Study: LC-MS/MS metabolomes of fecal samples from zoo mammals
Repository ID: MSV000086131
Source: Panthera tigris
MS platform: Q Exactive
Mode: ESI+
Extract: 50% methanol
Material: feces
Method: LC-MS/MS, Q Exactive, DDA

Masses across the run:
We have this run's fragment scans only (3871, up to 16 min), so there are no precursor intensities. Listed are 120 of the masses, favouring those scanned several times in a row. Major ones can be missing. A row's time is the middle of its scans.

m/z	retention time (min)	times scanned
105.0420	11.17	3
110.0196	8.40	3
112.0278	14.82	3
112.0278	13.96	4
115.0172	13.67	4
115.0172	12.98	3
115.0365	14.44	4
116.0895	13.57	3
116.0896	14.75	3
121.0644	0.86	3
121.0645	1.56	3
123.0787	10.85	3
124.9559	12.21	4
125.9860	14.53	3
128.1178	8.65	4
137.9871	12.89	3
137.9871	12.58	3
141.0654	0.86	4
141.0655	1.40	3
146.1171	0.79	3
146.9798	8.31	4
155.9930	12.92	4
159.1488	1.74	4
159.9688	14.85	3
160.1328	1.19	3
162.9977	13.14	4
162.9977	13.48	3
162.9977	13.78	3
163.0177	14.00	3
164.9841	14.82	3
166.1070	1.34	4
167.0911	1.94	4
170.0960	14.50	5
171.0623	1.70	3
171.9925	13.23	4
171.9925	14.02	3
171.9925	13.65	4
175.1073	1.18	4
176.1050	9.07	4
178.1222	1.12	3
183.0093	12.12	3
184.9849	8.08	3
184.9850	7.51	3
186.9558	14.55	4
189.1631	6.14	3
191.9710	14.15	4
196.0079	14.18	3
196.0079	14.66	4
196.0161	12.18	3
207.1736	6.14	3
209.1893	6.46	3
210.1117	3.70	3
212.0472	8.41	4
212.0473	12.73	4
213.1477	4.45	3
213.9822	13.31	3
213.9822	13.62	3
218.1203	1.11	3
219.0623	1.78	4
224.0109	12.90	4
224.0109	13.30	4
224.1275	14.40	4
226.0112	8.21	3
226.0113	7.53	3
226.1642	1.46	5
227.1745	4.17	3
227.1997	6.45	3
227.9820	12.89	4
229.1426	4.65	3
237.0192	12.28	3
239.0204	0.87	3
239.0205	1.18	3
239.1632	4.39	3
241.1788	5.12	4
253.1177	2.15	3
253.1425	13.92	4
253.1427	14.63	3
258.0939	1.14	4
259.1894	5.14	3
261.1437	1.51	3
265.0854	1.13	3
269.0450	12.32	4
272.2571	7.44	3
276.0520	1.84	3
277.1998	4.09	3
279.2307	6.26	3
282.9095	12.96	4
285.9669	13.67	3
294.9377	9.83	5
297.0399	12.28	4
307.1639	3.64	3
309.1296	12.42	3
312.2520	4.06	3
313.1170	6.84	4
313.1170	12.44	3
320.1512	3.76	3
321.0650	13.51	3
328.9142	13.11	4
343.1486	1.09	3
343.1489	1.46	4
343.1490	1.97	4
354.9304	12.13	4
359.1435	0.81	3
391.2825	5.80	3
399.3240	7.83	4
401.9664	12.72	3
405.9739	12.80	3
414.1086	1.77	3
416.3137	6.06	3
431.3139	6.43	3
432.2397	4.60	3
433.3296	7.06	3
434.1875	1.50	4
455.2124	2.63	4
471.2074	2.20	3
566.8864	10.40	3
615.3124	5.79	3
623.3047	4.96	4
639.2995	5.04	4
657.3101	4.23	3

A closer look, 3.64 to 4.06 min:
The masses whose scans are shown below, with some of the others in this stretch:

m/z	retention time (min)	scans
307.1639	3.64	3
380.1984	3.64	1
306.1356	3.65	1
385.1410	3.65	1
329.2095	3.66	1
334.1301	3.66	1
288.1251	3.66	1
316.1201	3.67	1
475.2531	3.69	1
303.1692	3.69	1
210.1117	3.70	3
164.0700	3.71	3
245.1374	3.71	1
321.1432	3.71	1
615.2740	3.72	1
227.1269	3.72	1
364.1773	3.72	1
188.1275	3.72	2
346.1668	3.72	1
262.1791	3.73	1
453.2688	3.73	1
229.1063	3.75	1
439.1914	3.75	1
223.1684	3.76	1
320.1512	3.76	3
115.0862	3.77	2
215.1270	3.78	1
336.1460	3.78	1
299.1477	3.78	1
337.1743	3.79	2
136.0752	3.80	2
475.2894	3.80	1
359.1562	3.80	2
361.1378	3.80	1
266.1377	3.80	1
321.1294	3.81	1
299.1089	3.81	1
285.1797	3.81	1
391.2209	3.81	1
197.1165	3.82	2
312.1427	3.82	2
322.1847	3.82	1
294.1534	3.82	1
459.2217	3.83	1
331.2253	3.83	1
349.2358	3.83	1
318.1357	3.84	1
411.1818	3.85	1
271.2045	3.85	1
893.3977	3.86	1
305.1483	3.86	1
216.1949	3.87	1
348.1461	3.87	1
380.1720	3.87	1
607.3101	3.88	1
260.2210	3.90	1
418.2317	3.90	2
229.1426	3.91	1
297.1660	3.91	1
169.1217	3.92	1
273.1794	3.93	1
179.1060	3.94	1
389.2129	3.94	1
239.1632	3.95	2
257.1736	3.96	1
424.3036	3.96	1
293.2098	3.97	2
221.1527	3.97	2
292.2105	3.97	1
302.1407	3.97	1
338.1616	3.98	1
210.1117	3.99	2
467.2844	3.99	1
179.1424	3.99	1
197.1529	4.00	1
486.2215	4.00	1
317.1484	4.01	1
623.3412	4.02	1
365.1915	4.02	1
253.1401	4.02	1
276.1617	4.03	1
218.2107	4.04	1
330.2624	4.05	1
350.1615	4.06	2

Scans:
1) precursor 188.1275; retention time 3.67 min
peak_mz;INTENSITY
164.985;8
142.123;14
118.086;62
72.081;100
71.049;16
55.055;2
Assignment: C9H18NO3+; most likely C9H17NO3 as [M+H]+. No structure assigned.
Candidates for C9H17NO3 [M+H]+, with the chance of each:
- 6% 2-(butanoylamino)pentanoic acid, CCCC(=O)NC(CCC)C(=O)O
- 6% 3-methyl-2-(2-methylpropanoylamino)butanoic acid, CC(C)C(=O)NC(C(=O)O)C(C)C
- 4% Val-C4:0, CCCC(=O)NC(C(=O)O)C(C)C (in silico)
- 84% other
Peak formulas, by exact mass:
- 142.123 C8H16NO+ (loss of CH2O2)
- 118.086 C5H12NO2+ (loss of C4H6O)
- 72.081 C4H10N+ (loss of C5H8O3)
- 71.049 C4H7O+ (loss of C5H11NO2)

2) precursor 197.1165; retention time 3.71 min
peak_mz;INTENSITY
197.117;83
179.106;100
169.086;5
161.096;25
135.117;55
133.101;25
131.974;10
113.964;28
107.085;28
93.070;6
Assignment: Loliolide, C11H16O3, [M+H]+, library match (level 2). SMILES CC1(C)CC(O)CC2(C)OC(=O)C=C12.
Peak formulas, by exact mass:
- 197.117 C11H17O3+ (precursor)
- 179.106 C11H15O2+ (loss of H2O)
- 161.096 C11H13O+ (loss of 2 H2O)
- 135.117 C10H15+ (loss of CH2O3)
- 133.101 C10H13+ (loss of CH2O2 + H2O)
- 107.085 C8H11+ (loss of C3H6O3)
- 93.070 C7H9+ (loss of C4H8O3)

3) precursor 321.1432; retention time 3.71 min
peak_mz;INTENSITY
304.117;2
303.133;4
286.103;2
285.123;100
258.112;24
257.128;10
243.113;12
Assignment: C16H21N2O5+; most likely C16H20N2O5 as [M+H]+. No structure assigned.
Peak formulas, by exact mass:
- 285.123 C16H17N2O3+ (loss of 2 H2O)
- 258.112 C15H16NO3+ (loss of CH5NO2)
- 257.128 C15H17N2O2+ (loss of CH2O2 + H2O)
- 243.113 C14H15N2O2+ (loss of C2H6O3)

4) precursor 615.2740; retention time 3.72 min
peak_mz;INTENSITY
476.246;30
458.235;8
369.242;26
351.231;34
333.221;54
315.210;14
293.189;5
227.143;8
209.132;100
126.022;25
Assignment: Tentative composition C27H40N6NaO9+. Another ion of the same compound would help confirm this.
Peak formulas, by exact mass:
- 476.246 C21H35N5NaO6+ (loss of C6H5NO3)
- 293.189 C21H25O+
- 227.143 C16H19O+
- 209.132 C16H17+

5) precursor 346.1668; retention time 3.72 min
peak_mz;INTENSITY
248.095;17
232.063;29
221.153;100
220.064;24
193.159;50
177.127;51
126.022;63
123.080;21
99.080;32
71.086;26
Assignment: Composition C16H28NO5S+; not identified further.
Peak formulas, by exact mass:
- 248.095 C10H18NO4S+ (loss of C6H10O)
- 232.063 C9H14NO4S+ (loss of C7H14O)
- 221.153 C14H21O2+ (loss of C2H7NO3S)
- 220.064 C8H14NO4S+ (loss of C8H14O)
- 193.159 C13H21O+ (loss of C3H7NO4S)
- 177.127 C12H17O+ (loss of C4H11NO4S)
- 126.022 C2H8NO3S+
- 123.080 C8H11O+
- 99.080 C6H11O+
- 71.086 C5H11+

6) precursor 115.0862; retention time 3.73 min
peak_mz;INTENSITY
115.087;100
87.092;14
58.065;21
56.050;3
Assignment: Tentatively 1,3-Dimethyl-2-imidazolidinone, CN1CCN(C)C1=O (C5H10N2O, [M+H]+).
Candidates for C5H10N2O [M+H]+, with the chance of each:
- 68% 1,3-Dimethyl-2-imidazolidinone, CN1CCN(C)C1=O
- 7% 1-methylpiperazin-2-one, CN1CCNCC1=O
- 25% other
Peak formulas, by exact mass:
- 115.087 C5H11N2O+ (precursor)
- 87.092 C4H11N2+ (loss of CO)
- 58.065 C3H8N+ (loss of C2H3NO)
- 56.050 C3H6N+ (loss of C2H5NO)

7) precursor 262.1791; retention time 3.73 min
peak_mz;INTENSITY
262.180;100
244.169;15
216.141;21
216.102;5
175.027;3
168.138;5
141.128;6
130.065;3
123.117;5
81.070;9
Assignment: Composition C16H24NO2+; not identified further.
Candidates for C16H23NO2 [M+H]+, with the chance of each:
- 13% Serratidine, CC1CC2(O)CC(=O)C3CCCN4CCC=C2C34C1
- 12% CC1CC2(O)CC(=O)C3=CCCN4CCCC2C34C1
- 3% CC1=CC2(O)CC(=O)C3CCCN4CCCC2C34C1 (in silico)
- 72% other
Peak formulas, by exact mass:
- 262.180 C16H24NO2+ (precursor)
- 244.169 C16H22NO+ (loss of H2O)
- 168.138 C10H18NO+ (loss of C6H6O)
- 141.128 C9H17O+ (loss of C7H7NO)
- 130.065 C9H8N+ (loss of C7H16O2)
- 123.117 C9H15+ (loss of C7H9NO2)
- 81.070 C6H9+ (loss of C10H15NO2)

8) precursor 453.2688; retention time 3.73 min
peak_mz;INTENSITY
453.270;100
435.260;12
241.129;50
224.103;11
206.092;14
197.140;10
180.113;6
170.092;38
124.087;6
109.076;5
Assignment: C22H37N4O6+; most likely C22H36N4O6 as [M+H]+. No structure assigned.
Candidates for C22H36N4O6 [M+H]+, with the chance of each:
- 22% Cn1cncc1CC(NC(=O)CCNC(=O)CCCCCCCCCCC(=O)O)C(=O)O (in silico)
- 78% other
Peak formulas, by exact mass:
- 453.270 C22H37N4O6+ (precursor)
- 435.260 C22H35N4O5+ (loss of H2O)
- 241.129 C10H17N4O3+
- 224.103 C10H14N3O3+
- 206.092 C10H12N3O2+
- 197.140 C9H17N4O+
- 180.113 C9H14N3O+
- 170.092 C7H12N3O2+
- 124.087 C6H10N3+
- 109.076 C6H9N2+

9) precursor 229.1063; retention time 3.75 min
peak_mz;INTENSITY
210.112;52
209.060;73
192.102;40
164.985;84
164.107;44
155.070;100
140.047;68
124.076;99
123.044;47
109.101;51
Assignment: Low-mass fragments fit 164.107 C10H14NO+, 155.070 C8H11O3+, 124.076 C7H10NO+, 123.044 C7H7O2+, 109.101 C8H13+.

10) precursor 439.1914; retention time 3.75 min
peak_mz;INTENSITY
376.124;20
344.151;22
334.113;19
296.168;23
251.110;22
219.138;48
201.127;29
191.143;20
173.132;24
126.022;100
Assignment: Low-mass fragments fit 173.132 C13H17+.

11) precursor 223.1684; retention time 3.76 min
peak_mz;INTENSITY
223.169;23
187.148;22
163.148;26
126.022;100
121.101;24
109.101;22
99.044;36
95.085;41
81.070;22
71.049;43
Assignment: Composition C14H23O2+; not identified further.
Candidates for C14H22O2 [M+H]+, with the chance of each:
- 9% Rishitin, C=C(C)C1CCC2=C(C1)C(C)C(O)C(O)C2
- 6% 5-(2,6,6-trimethyl-2-bicyclo[3.2.0]heptanyl)oxolan-2-one, CC1(C)CC2C1CCC2(C)C1CCC(=O)O1
- 5% C=C1CCC2C(CC2(C)C)C(=O)CCC1O
- 3% 5-(2-cyclohexylidenepropyl)-5-methyloxolan-2-one, CC(CC1(C)CCC(=O)O1)=C1CCCCC1
- 77% other
Peak formulas, by exact mass:
- 223.169 C14H23O2+ (precursor)
- 187.148 C14H19+ (loss of 2 H2O)
- 163.148 C12H19+ (loss of C2H4O2)
- 121.101 C9H13+ (loss of C5H10O2)
- 109.101 C8H13+ (loss of C6H10O2)
- 99.044 C5H7O2+ (loss of C9H16)
- 95.085 C7H11+ (loss of C7H12O2)
- 81.070 C6H9+ (loss of C8H14O2)
- 71.049 C4H7O+ (loss of C10H16O)

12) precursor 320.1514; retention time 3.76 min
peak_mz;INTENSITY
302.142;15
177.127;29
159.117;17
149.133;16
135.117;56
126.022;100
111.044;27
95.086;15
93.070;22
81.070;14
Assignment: Composition C14H26NO5S+; not identified further.
Peak formulas, by exact mass:
- 302.142 C14H24NO4S+ (loss of H2O)
- 177.127 C12H17O+
- 159.117 C12H15+
- 149.133 C11H17+ (loss of C3H9NO5S)
- 135.117 C10H15+ (loss of C4H11NO5S)
- 126.022 C2H8NO3S+ (loss of C12H18O2)
- 111.044 C6H7O2+
- 95.086 C7H11+
- 93.070 C7H9+
- 81.070 C6H9+

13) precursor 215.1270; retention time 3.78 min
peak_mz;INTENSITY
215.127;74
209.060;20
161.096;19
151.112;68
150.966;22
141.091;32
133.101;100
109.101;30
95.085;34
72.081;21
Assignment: Losses from the precursor: 3 H2O to 161.096, CH2O2 + H2O to 151.112. Low-mass fragments fit 151.112 C10H15O+, 141.091 C8H13O2+, 109.101 C8H13+, 95.085 C7H11+, 72.081 C4H10N+.

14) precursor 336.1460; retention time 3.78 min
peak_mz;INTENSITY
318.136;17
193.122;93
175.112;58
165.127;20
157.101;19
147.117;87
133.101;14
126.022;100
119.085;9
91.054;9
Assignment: Tentative composition C14H26NO6S+.
Peak formulas, by exact mass:
- 318.136 C14H24NO5S+ (loss of H2O)
- 193.122 C12H17O2+
- 175.112 C12H15O+
- 165.127 C11H17O+ (loss of C3H9NO5S)
- 157.101 C12H13+
- 147.117 C11H15+
- 133.101 C10H13+
- 126.022 C2H8NO3S+
- 119.085 C9H11+
- 91.054 C7H7+

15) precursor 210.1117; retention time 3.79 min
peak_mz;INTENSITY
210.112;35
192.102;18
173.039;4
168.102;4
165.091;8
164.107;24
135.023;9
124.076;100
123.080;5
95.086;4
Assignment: Composition C11H16NO3+; not identified further.
Peak formulas, by exact mass:
- 210.112 C11H16NO3+ (precursor)
- 192.102 C11H14NO2+ (loss of H2O)
- 168.102 C9H14NO2+ (loss of C2H2O)
- 165.091 C10H13O2+ (loss of CH3NO)
- 164.107 C10H14NO+ (loss of CH2O2)
- 124.076 C7H10NO+ (loss of C4H6O2)
- 123.080 C8H11O+ (loss of C3H5NO2)

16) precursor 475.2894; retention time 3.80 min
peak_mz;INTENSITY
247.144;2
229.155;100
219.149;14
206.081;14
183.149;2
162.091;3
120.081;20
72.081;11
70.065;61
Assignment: Composition C25H39N4O5+; not identified further.
Peak formulas, by exact mass:
- 229.155 C11H21N2O3+
- 219.149 C13H19N2O+
- 206.081 C11H12NO3+
- 120.081 C8H10N+
- 72.081 C4H10N+
- 70.065 C4H8N+

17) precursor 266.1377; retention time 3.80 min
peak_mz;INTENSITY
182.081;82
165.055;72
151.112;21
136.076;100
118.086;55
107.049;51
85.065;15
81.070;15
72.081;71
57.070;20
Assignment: Composition C14H20NO4+; not identified further.
Peak formulas, by exact mass:
- 182.081 C9H12NO3+ (loss of C5H8O)
- 165.055 C9H9O3+ (loss of C5H11NO)
- 151.112 C10H15O+ (loss of C4H5NO3)
- 136.076 C8H10NO+ (loss of C6H10O3)
- 118.086 C5H12NO2+ (loss of C9H8O2)
- 107.049 C7H7O+ (loss of C7H13NO3)
- 85.065 C5H9O+ (loss of C9H11NO3)
- 81.070 C6H9+ (loss of C8H11NO4)
- 72.081 C4H10N+ (loss of C10H10O4)
- 57.070 C4H9+

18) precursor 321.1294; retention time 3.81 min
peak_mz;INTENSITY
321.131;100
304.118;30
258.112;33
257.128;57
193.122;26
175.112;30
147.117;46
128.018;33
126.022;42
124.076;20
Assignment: Tentative composition C15H22NaO6+. This scan alone may not settle the call.

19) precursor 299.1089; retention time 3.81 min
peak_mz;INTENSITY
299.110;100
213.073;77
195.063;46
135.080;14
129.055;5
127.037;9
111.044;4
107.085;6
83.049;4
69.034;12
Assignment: Likely 3R-[3R-(3R-Hydroxybutyryloxy)-butyryloxy)buteric acid, CC(O)CC(=O)OC(C)CC(=O)OC(C)CC(=O)O (C12H20O7, [M+Na]+).
Candidates for C12H20O7 [M+Na]+, with the chance of each:
- 71% 3R-[3R-(3R-Hydroxybutyryloxy)-butyryloxy)buteric acid, CC(O)CC(=O)OC(C)CC(=O)OC(C)CC(=O)O
- 29% other
Peak formulas, by exact mass:
- 299.110 C12H20NaO7+ (precursor)
- 213.073 C8H14NaO5+ (loss of C4H6O2)
- 195.063 C8H12NaO4+ (loss of C4H8O3)
- 135.080 C9H11O+
- 129.055 C6H9O3+ (loss of C6H11NaO4)
- 127.037 C4H8NaO3+ (loss of C8H12O4)
- 111.044 C6H7O2+ (loss of C6H13NaO5)
- 107.085 C8H11+ (loss of C4H9NaO7)
- 83.049 C5H7O+
- 69.034 C4H5O+

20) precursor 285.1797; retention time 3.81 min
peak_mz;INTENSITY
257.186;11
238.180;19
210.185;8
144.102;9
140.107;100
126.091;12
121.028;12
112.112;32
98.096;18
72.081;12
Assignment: Tentative composition C14H25N2O4+.
Peak formulas, by exact mass:
- 257.186 C13H25N2O3+ (loss of CO)
- 210.185 C13H24NO+ (loss of CHNO3)
- 144.102 C7H14NO2+ (loss of C7H11NO2)
- 140.107 C8H14NO+ (loss of C6H11NO3)
- 126.091 C7H12NO+ (loss of C7H13NO3)
- 121.028 C7H5O2+
- 112.112 C7H14N+ (loss of C7H11NO4)
- 98.096 C6H12N+ (loss of C8H13NO4)
- 72.081 C4H10N+

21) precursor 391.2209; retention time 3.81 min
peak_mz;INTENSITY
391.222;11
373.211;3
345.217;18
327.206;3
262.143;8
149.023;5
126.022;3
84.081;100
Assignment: Composition C21H31N2O5+; not identified further.
Peak formulas, by exact mass:
- 391.222 C21H31N2O5+ (precursor)
- 345.217 C20H29N2O3+ (loss of CH2O2)
- 262.143 C15H20NO3+ (loss of C6H11NO2)
- 149.023 C8H5O3+
- 84.081 C5H10N+

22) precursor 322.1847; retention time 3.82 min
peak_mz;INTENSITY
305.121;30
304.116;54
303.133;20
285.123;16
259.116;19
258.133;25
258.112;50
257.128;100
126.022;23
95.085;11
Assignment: Tentative composition C14H28NO7+. This spectrum alone may not be enough to confirm it.

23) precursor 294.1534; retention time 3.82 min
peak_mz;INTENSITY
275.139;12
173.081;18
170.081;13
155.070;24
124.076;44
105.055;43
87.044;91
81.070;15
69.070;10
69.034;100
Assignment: Comes out with scan 19, and together they fit one molecule, C12H20O7, as [M+Na]+ there and [M+NH4]+ here. The ion is then C12H24NO7+.
Peak formulas, by exact mass:
- 173.081 C8H13O4+ (loss of C4H11NO3)
- 155.070 C8H11O3+
- 105.055 C4H9O3+ (loss of C8H15NO4)
- 87.044 C4H7O2+
- 81.070 C6H9+
- 69.070 C5H9+
- 69.034 C4H5O+

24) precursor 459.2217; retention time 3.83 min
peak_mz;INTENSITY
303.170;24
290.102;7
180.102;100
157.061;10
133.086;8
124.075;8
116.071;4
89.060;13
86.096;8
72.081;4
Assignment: Formula candidates: C23H31N4O6+, score 0.34. Low-mass fragments fit 157.061 C6H9N2O3+, 133.086 C6H13O3+, 89.060 C4H9O2+, 86.096 C5H12N+.

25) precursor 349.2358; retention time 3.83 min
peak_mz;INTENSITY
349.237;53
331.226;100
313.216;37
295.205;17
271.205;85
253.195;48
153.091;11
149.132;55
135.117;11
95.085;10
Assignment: Composition C21H33O4+; not identified further.
Peak formulas, by exact mass:
- 349.237 C21H33O4+ (precursor)
- 331.226 C21H31O3+ (loss of H2O)
- 313.216 C21H29O2+ (loss of 2 H2O)
- 295.205 C21H27O+ (loss of 3 H2O)
- 271.205 C19H27O+ (loss of C2H6O3)
- 253.195 C19H25+
- 153.091 C9H13O2+ (loss of C12H20O2)
- 149.132 C11H17+
- 135.117 C10H15+
- 95.085 C7H11+

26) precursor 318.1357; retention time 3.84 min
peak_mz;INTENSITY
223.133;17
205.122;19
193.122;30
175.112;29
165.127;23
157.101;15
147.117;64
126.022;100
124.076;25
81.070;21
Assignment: Composition C14H24NO5S+; not identified further.
Peak formulas, by exact mass:
- 223.133 C13H19O3+ (loss of CH5NO2S)
- 205.122 C13H17O2+
- 193.122 C12H17O2+ (loss of C2H7NO3S)
- 175.112 C12H15O+
- 165.127 C11H17O+ (loss of C3H7NO4S)
- 157.101 C12H13+
- 147.117 C11H15+ (loss of C3H9NO5S)
- 126.022 C2H8NO3S+ (loss of C12H16O2)
- 124.076 C7H10NO+ (loss of C7H14O4S)
- 81.070 C6H9+

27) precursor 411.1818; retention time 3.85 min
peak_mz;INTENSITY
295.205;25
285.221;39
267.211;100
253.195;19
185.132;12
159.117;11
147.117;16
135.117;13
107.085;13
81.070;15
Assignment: Formula candidates: C21H31O6S+, score 0.70. Top candidate: [M+H]+ of C21H30O6S. If C21H31O6S+: assigned product ions: 285.221 C20H29O+, 267.211 C20H27+, 253.195 C19H25+, 185.132 C14H17+, 159.117 C12H15+, 147.117 C11H15+, 135.117 C10H15+, 107.085 C8H11+, 81.070 C6H9+.

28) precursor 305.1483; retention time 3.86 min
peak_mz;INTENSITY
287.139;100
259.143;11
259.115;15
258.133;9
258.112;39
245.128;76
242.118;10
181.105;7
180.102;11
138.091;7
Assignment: C16H21N2O4+; most likely C16H20N2O4 as [M+H]+. No structure assigned. Class: Pyrrolines.
Candidates for C16H20N2O4 [M+H]+, with the chance of each:
- 11% CCC1=C(C=C2NC(=O)C(CCC(=O)O)=C2C)NC(=O)C1C
- 11% CCC1C(=O)NC(C=C2NC(=O)C(CCC(=O)O)=C2C)=C1C
- 78% other
Peak formulas, by exact mass:
- 287.139 C16H19N2O3+ (loss of H2O)
- 258.112 C15H16NO3+ (loss of CH5NO)
- 245.128 C14H17N2O2+ (loss of C2H4O2)
- 242.118 C15H16NO2+ (loss of CH5NO2)
- 180.102 C10H14NO2+ (loss of C6H7NO2)
- 138.091 C8H12NO+ (loss of C8H9NO3)

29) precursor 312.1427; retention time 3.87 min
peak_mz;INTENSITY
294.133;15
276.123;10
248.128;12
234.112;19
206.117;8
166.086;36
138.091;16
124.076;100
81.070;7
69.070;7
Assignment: Composition C15H22NO6+; not identified further.
Peak formulas, by exact mass:
- 294.133 C15H20NO5+ (loss of H2O)
- 276.123 C15H18NO4+ (loss of 2 H2O)
- 248.128 C14H18NO3+ (loss of CH2O2 + H2O)
- 234.112 C13H16NO3+ (loss of C2H6O3)
- 206.117 C12H16NO2+ (loss of C3H6O4)
- 166.086 C9H12NO2+ (loss of C6H10O4)
- 138.091 C8H12NO+ (loss of C7H10O5)
- 124.076 C7H10NO+ (loss of C8H12O5)
- 81.070 C6H9+
- 69.070 C5H9+

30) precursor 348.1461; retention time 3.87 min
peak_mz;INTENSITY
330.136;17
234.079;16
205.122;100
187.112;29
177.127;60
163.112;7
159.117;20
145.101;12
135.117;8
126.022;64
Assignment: Composition C15H26NO6S+; not identified further.
Candidates for C15H25NO6S [M+H]+, with the chance of each:
- 10% CC(=CCC(=O)NCCS(=O)(=O)O)CCC=C(C)CCC(=O)O (in silico)
- 90% other
Peak formulas, by exact mass:
- 330.136 C15H24NO5S+ (loss of H2O)
- 234.079 C9H16NO4S+ (loss of C6H10O2)
- 205.122 C13H17O2+
- 187.112 C13H15O+
- 177.127 C12H17O+ (loss of C3H9NO5S)
- 163.112 C11H15O+ (loss of C4H11NO5S)
- 159.117 C12H15+
- 145.101 C11H13+
- 135.117 C10H15+
- 126.022 C2H8NO3S+

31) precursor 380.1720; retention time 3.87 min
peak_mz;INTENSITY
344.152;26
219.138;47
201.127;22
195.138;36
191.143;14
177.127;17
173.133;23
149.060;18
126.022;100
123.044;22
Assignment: C16H30NO7S+; most likely C16H29NO7S as [M+H]+. No structure assigned.
Peak formulas, by exact mass:
- 344.152 C16H26NO5S+ (loss of 2 H2O)
- 219.138 C14H19O2+
- 201.127 C14H17O+
- 195.138 C12H19O2+ (loss of C4H11NO5S)
- 191.143 C13H19O+
- 177.127 C12H17O+
- 173.133 C13H17+
- 149.060 C9H9O2+
- 126.022 C2H8NO3S+
- 123.044 C7H7O2+

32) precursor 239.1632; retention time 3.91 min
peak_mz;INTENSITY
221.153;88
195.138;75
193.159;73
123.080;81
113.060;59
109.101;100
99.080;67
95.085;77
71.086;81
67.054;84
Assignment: Composition C14H23O3+; not identified further.
Peak formulas, by exact mass:
- 221.153 C14H21O2+ (loss of H2O)
- 195.138 C12H19O2+ (loss of C2H4O)
- 193.159 C13H21O+ (loss of CH2O2)
- 123.080 C8H11O+ (loss of C6H12O2)
- 113.060 C6H9O2+ (loss of C8H14O)
- 109.101 C8H13+ (loss of C6H10O3)
- 99.080 C6H11O+ (loss of C8H12O2)
- 95.085 C7H11+ (loss of C7H12O3)
- 71.086 C5H11+ (loss of C9H12O3)
- 67.054 C5H7+ (loss of C9H16O3)

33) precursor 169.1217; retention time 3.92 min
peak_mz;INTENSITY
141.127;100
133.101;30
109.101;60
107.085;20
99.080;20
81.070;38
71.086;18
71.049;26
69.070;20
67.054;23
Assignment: Composition C10H17O2+; not identified further.
Peak formulas, by exact mass:
- 141.127 C9H17O+ (loss of CO)
- 133.101 C10H13+ (loss of 2 H2O)
- 109.101 C8H13+ (loss of C2H4O2)
- 107.085 C8H11+ (loss of C2H6O2)
- 99.080 C6H11O+ (loss of C4H6O)
- 81.070 C6H9+ (loss of C4H8O2)
- 71.086 C5H11+ (loss of C5H6O2)
- 71.049 C4H7O+ (loss of C6H10O)
- 69.070 C5H9+ (loss of C5H8O2)
- 67.054 C5H7+ (loss of C5H10O2)

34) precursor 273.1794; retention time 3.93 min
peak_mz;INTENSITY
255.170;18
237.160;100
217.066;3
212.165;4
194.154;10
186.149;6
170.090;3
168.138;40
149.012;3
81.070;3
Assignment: Level 4: C13H24N2O4 | [M+H]+.
Peak formulas, by exact mass:
- 255.170 C13H23N2O3+ (loss of H2O)
- 237.160 C13H21N2O2+ (loss of 2 H2O)
- 212.165 C12H22NO2+ (loss of CH3NO2)
- 194.154 C12H20NO+ (loss of CH5NO3)
- 186.149 C10H20NO2+ (loss of C3H5NO2)
- 168.138 C10H18NO+ (loss of C3H7NO3)

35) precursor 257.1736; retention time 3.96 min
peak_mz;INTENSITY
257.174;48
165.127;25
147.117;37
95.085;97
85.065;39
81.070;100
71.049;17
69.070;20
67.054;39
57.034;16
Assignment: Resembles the [M+H]+ spectrum of FA 12:2;O2 (m/z 229.1434); the precursor differs by +C2H4. Formula C14H24O4, [M+H]+. The formula is firmer than the structure.
Peak formulas, by exact mass:
- 257.174 C14H25O4+ (precursor)
- 165.127 C11H17O+ (loss of C3H8O3)
- 147.117 C11H15+
- 95.085 C7H11+ (loss of C7H14O4)
- 85.065 C5H9O+ (loss of C9H16O3)
- 81.070 C6H9+ (loss of C8H16O4)
- 71.049 C4H7O+ (loss of C10H18O3)
- 69.070 C5H9+ (loss of C9H16O4)
- 67.054 C5H7+ (loss of C9H18O4)
- 57.034 C3H5O+

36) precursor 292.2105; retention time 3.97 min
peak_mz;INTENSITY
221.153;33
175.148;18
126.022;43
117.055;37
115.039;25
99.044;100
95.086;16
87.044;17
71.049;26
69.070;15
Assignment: Tentatively the lipid FA 14:1;O3 (C14H26O5, [M+NH4]+).
Peak formulas, by exact mass:
- 221.153 C14H21O2+
- 175.148 C13H19+
- 117.055 C5H9O3+ (loss of C9H21NO2)
- 115.039 C5H7O3+
- 99.044 C5H7O2+
- 95.086 C7H11+
- 87.044 C4H7O2+
- 71.049 C4H7O+
- 69.070 C5H9+

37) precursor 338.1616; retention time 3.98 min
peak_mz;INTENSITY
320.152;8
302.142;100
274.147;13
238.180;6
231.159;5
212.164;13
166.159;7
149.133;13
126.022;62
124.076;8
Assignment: C14H28NO6S+; most likely C14H27NO6S as [M+H]+. No structure assigned.
Candidates for C14H27NO6S [M+H]+, with the chance of each:
- 18% O=C(O)CCCCCCCCCCC(=O)NCCS(=O)(=O)O (in silico)
- 82% other
Peak formulas, by exact mass:
- 320.152 C14H26NO5S+ (loss of H2O)
- 302.142 C14H24NO4S+ (loss of 2 H2O)
- 274.147 C13H24NO3S+ (loss of CH2O2 + H2O)
- 238.180 C14H24NO2+
- 231.159 C12H23O4+ (loss of C2H5NO2S)
- 212.164 C12H22NO2+ (loss of C2H6O4S)
- 166.159 C11H20N+ (loss of C3H8O6S)
- 149.133 C11H17+
- 126.022 C2H8NO3S+
- 124.076 C7H10NO+

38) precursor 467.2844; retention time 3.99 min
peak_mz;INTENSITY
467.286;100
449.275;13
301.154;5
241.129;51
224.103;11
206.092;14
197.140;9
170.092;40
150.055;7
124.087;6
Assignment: C23H39N4O6+; most likely C23H38N4O6 as [M+H]+. No structure assigned.
Candidates for C23H38N4O6 [M+H]+, with the chance of each:
- 22% Cn1cncc1CC(NC(=O)CCNC(=O)CCCCCCCCCCCC(=O)O)C(=O)O (in silico)
- 78% other
Peak formulas, by exact mass:
- 467.286 C23H39N4O6+ (precursor)
- 449.275 C23H37N4O5+ (loss of H2O)
- 241.129 C10H17N4O3+
- 224.103 C10H14N3O3+
- 206.092 C10H12N3O2+
- 197.140 C9H17N4O+
- 170.092 C7H12N3O2+
- 150.055 C8H8NO2+
- 124.087 C6H10N3+

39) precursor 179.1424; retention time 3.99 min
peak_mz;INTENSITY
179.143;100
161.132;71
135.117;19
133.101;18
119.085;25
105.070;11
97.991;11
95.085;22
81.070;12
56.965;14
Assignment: Composition C12H19O+; not identified further.
Peak formulas, by exact mass:
- 179.143 C12H19O+ (precursor)
- 161.132 C12H17+ (loss of H2O)
- 135.117 C10H15+ (loss of C2H4O)
- 133.101 C10H13+ (loss of C2H6O)
- 119.085 C9H11+ (loss of C3H8O)
- 105.070 C8H9+ (loss of C4H10O)
- 95.085 C7H11+ (loss of C5H8O)
- 81.070 C6H9+ (loss of C6H10O)

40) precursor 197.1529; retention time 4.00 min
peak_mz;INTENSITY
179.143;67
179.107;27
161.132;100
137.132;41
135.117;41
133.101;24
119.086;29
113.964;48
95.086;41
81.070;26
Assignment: Composition C12H21O2+; not identified further.
Peak formulas, by exact mass:
- 179.143 C12H19O+ (loss of H2O)
- 161.132 C12H17+ (loss of 2 H2O)
- 137.132 C10H17+ (loss of C2H4O2)
- 135.117 C10H15+ (loss of C2H6O2)
- 133.101 C10H13+
- 119.086 C9H11+
- 95.086 C7H11+ (loss of C5H10O2)
- 81.070 C6H9+ (loss of C6H12O2)

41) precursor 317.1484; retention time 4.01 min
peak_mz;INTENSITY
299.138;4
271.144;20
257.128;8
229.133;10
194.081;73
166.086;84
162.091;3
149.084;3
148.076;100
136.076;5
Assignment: Composition C17H21N2O4+; not identified further.
Peak formulas, by exact mass:
- 271.144 C16H19N2O2+ (loss of CH2O2)
- 257.128 C15H17N2O2+ (loss of C2H4O2)
- 229.133 C14H17N2O+ (loss of C3H4O3)
- 194.081 C10H12NO3+ (loss of C7H9NO)
- 166.086 C9H12NO2+ (loss of C8H9NO2)
- 148.076 C9H10NO+ (loss of C8H11NO3)
- 136.076 C8H10NO+ (loss of C9H11NO3)

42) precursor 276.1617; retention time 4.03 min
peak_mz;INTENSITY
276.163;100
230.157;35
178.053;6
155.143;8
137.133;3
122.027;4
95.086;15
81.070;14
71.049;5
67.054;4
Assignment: Formula only (level 4): C13H25NO3S, [M+H]+.
Peak formulas, by exact mass:
- 276.163 C13H26NO3S+ (precursor)
- 230.157 C12H24NOS+ (loss of CH2O2)
- 178.053 C6H12NO3S+ (loss of C7H14)
- 155.143 C10H19O+ (loss of C3H7NO2S)
- 137.133 C10H17+ (loss of C3H9NO3S)
- 122.027 C3H8NO2S+ (loss of C10H18O)
- 95.086 C7H11+ (loss of C6H15NO3S)
- 81.070 C6H9+ (loss of C7H17NO3S)
- 71.049 C4H7O+
- 67.054 C5H7+

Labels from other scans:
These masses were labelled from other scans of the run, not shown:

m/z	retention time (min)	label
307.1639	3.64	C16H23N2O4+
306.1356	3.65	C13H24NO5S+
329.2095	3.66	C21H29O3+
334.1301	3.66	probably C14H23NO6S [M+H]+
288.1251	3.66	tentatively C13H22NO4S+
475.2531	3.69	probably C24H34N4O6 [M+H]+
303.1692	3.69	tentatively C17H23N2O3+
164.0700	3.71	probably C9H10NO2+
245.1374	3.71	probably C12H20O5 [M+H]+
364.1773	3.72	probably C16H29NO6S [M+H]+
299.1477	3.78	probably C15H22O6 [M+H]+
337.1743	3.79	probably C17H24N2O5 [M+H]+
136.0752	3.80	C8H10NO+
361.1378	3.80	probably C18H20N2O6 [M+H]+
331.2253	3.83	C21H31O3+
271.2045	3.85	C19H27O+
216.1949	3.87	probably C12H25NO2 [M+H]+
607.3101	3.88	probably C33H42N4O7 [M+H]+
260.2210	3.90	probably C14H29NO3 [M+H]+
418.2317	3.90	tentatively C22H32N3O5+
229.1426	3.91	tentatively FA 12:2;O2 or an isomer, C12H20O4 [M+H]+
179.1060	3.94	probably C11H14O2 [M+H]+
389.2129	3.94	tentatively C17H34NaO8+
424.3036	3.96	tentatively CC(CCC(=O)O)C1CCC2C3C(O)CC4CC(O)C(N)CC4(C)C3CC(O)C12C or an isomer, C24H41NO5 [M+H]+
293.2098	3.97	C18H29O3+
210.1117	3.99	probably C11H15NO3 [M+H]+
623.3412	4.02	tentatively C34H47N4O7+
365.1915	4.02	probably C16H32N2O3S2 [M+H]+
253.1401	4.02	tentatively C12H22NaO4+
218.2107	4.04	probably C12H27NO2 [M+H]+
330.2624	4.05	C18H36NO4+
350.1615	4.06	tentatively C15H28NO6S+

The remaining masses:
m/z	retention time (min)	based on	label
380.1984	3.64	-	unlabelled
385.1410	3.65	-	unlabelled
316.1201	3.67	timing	probably [M+H-H2O]+ of the molecule that gives 334.1301 (C14H23NO6S)
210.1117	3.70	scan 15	C11H16NO3+
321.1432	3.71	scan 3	probably C16H20N2O5 [M+H]+
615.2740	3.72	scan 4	tentatively C27H40N6NaO9+
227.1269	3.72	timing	probably [M+H-H2O]+ of the molecule that gives 245.1374 (C12H20O5)
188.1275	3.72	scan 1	probably C9H17NO3 [M+H]+
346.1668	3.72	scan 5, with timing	probably [M+H-H2O]+ of the molecule that gives 364.1773 (C16H29NO6S)
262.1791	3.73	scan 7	C16H24NO2+
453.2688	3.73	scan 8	probably C22H36N4O6 [M+H]+
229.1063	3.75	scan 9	unlabelled
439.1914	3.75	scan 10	unlabelled
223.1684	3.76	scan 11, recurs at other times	C14H23O2+ (perhaps background, or a peak's tail)
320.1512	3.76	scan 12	C14H26NO5S+
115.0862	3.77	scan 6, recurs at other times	tentatively 1,3-Dimethyl-2-imidazolidinone, C5H10N2O [M+H]+ (perhaps background, or a peak's tail)
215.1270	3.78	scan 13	unlabelled
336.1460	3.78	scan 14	tentatively C14H26NO6S+
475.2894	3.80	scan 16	C25H39N4O5+
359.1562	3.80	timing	probably [M+Na]+ of the molecule that gives 337.1743 (C17H24N2O5)
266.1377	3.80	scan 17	C14H20NO4+
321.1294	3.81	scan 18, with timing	probably [M+Na]+ of the molecule that gives 299.1477 (C15H22O6)
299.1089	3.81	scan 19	likely 3R-[3R-(3R-Hydroxybutyryloxy)-butyryloxy)buteric acid, C12H20O7 [M+Na]+
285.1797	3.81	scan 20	tentatively C14H25N2O4+
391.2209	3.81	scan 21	C21H31N2O5+
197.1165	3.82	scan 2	putatively Loliolide, C11H16O3 [M+H]+
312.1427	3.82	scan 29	C15H22NO6+
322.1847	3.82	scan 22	tentatively C14H28NO7+
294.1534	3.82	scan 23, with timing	probably [M+NH4]+ of the molecule that gives 299.1089 (C12H20O7)
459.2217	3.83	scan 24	unlabelled
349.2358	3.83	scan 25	C21H33O4+
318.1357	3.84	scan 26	C14H24NO5S+
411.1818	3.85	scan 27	unlabelled
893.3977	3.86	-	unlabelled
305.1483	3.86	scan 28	probably C16H20N2O4 [M+H]+
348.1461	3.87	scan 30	C15H26NO6S+
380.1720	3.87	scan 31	probably C16H29NO7S [M+H]+
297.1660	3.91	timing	probably [M+Na]+ of the molecule that gives 292.2105 (tentatively FA 14:1;O3)
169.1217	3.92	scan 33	C10H17O2+
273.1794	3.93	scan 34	probably C13H24N2O4 [M+H]+
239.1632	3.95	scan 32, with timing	probably [M+H-2H2O]+ of the molecule that gives 292.2105 (tentatively FA 14:1;O3)
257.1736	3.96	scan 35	probably C14H24O4 [M+H]+
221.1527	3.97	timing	probably [M+H-2H2O]+ of the molecule that gives 257.1736 (C14H24O4)
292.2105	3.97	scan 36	tentatively FA 14:1;O3, C14H26O5 [M+NH4]+
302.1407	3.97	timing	probably [M+H-2H2O]+ of the molecule that gives 338.1616 (C14H27NO6S)
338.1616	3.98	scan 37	probably C14H27NO6S [M+H]+
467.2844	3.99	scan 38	probably C23H38N4O6 [M+H]+
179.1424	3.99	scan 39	C12H19O+
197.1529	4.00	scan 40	C12H21O2+
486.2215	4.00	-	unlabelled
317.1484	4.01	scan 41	C17H21N2O4+
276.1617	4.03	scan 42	probably C13H25NO3S [M+H]+

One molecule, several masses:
- At 3.66 min, 2 masses probably come from one molecule, C14H23NO6S: 334.1301 [M+H]+ and 316.1201 [M+H-H2O]+.
- At 3.71 min, 2 masses probably come from one molecule, C12H20O5: 245.1374 [M+H]+ and 227.1269 [M+H-H2O]+.
- At 3.72 min, 2 masses probably come from one molecule, C16H29NO6S: 364.1773 [M+H]+ and 346.1668 [M+H-H2O]+.
- At 3.78 min, 2 masses probably come from one molecule, C15H22O6: 299.1477 [M+H]+ and 321.1294 [M+Na]+.
- At 3.79 min, 2 masses probably come from one molecule, C17H24N2O5: 337.1743 [M+H]+ and 359.1562 [M+Na]+.
- At 3.81 min, 2 masses probably come from one molecule, likely 3R-[3R-(3R-Hydroxybutyryloxy)-butyryloxy)buteric acid (C12H20O7): 299.1089 [M+Na]+ and 294.1534 [M+NH4]+.
- At 3.96 min, 2 masses probably come from one molecule, C14H24O4: 257.1736 [M+H]+ and 221.1527 [M+H-2H2O]+.
- At 3.97 min, 3 masses probably come from one molecule, tentatively FA 14:1;O3 (C14H26O5): 292.2105 [M+NH4]+, 297.1660 [M+Na]+ and 239.1632 [M+H-2H2O]+.
- At 3.98 min, 2 masses probably come from one molecule, C14H27NO6S: 338.1616 [M+H]+ and 302.1407 [M+H-2H2O]+.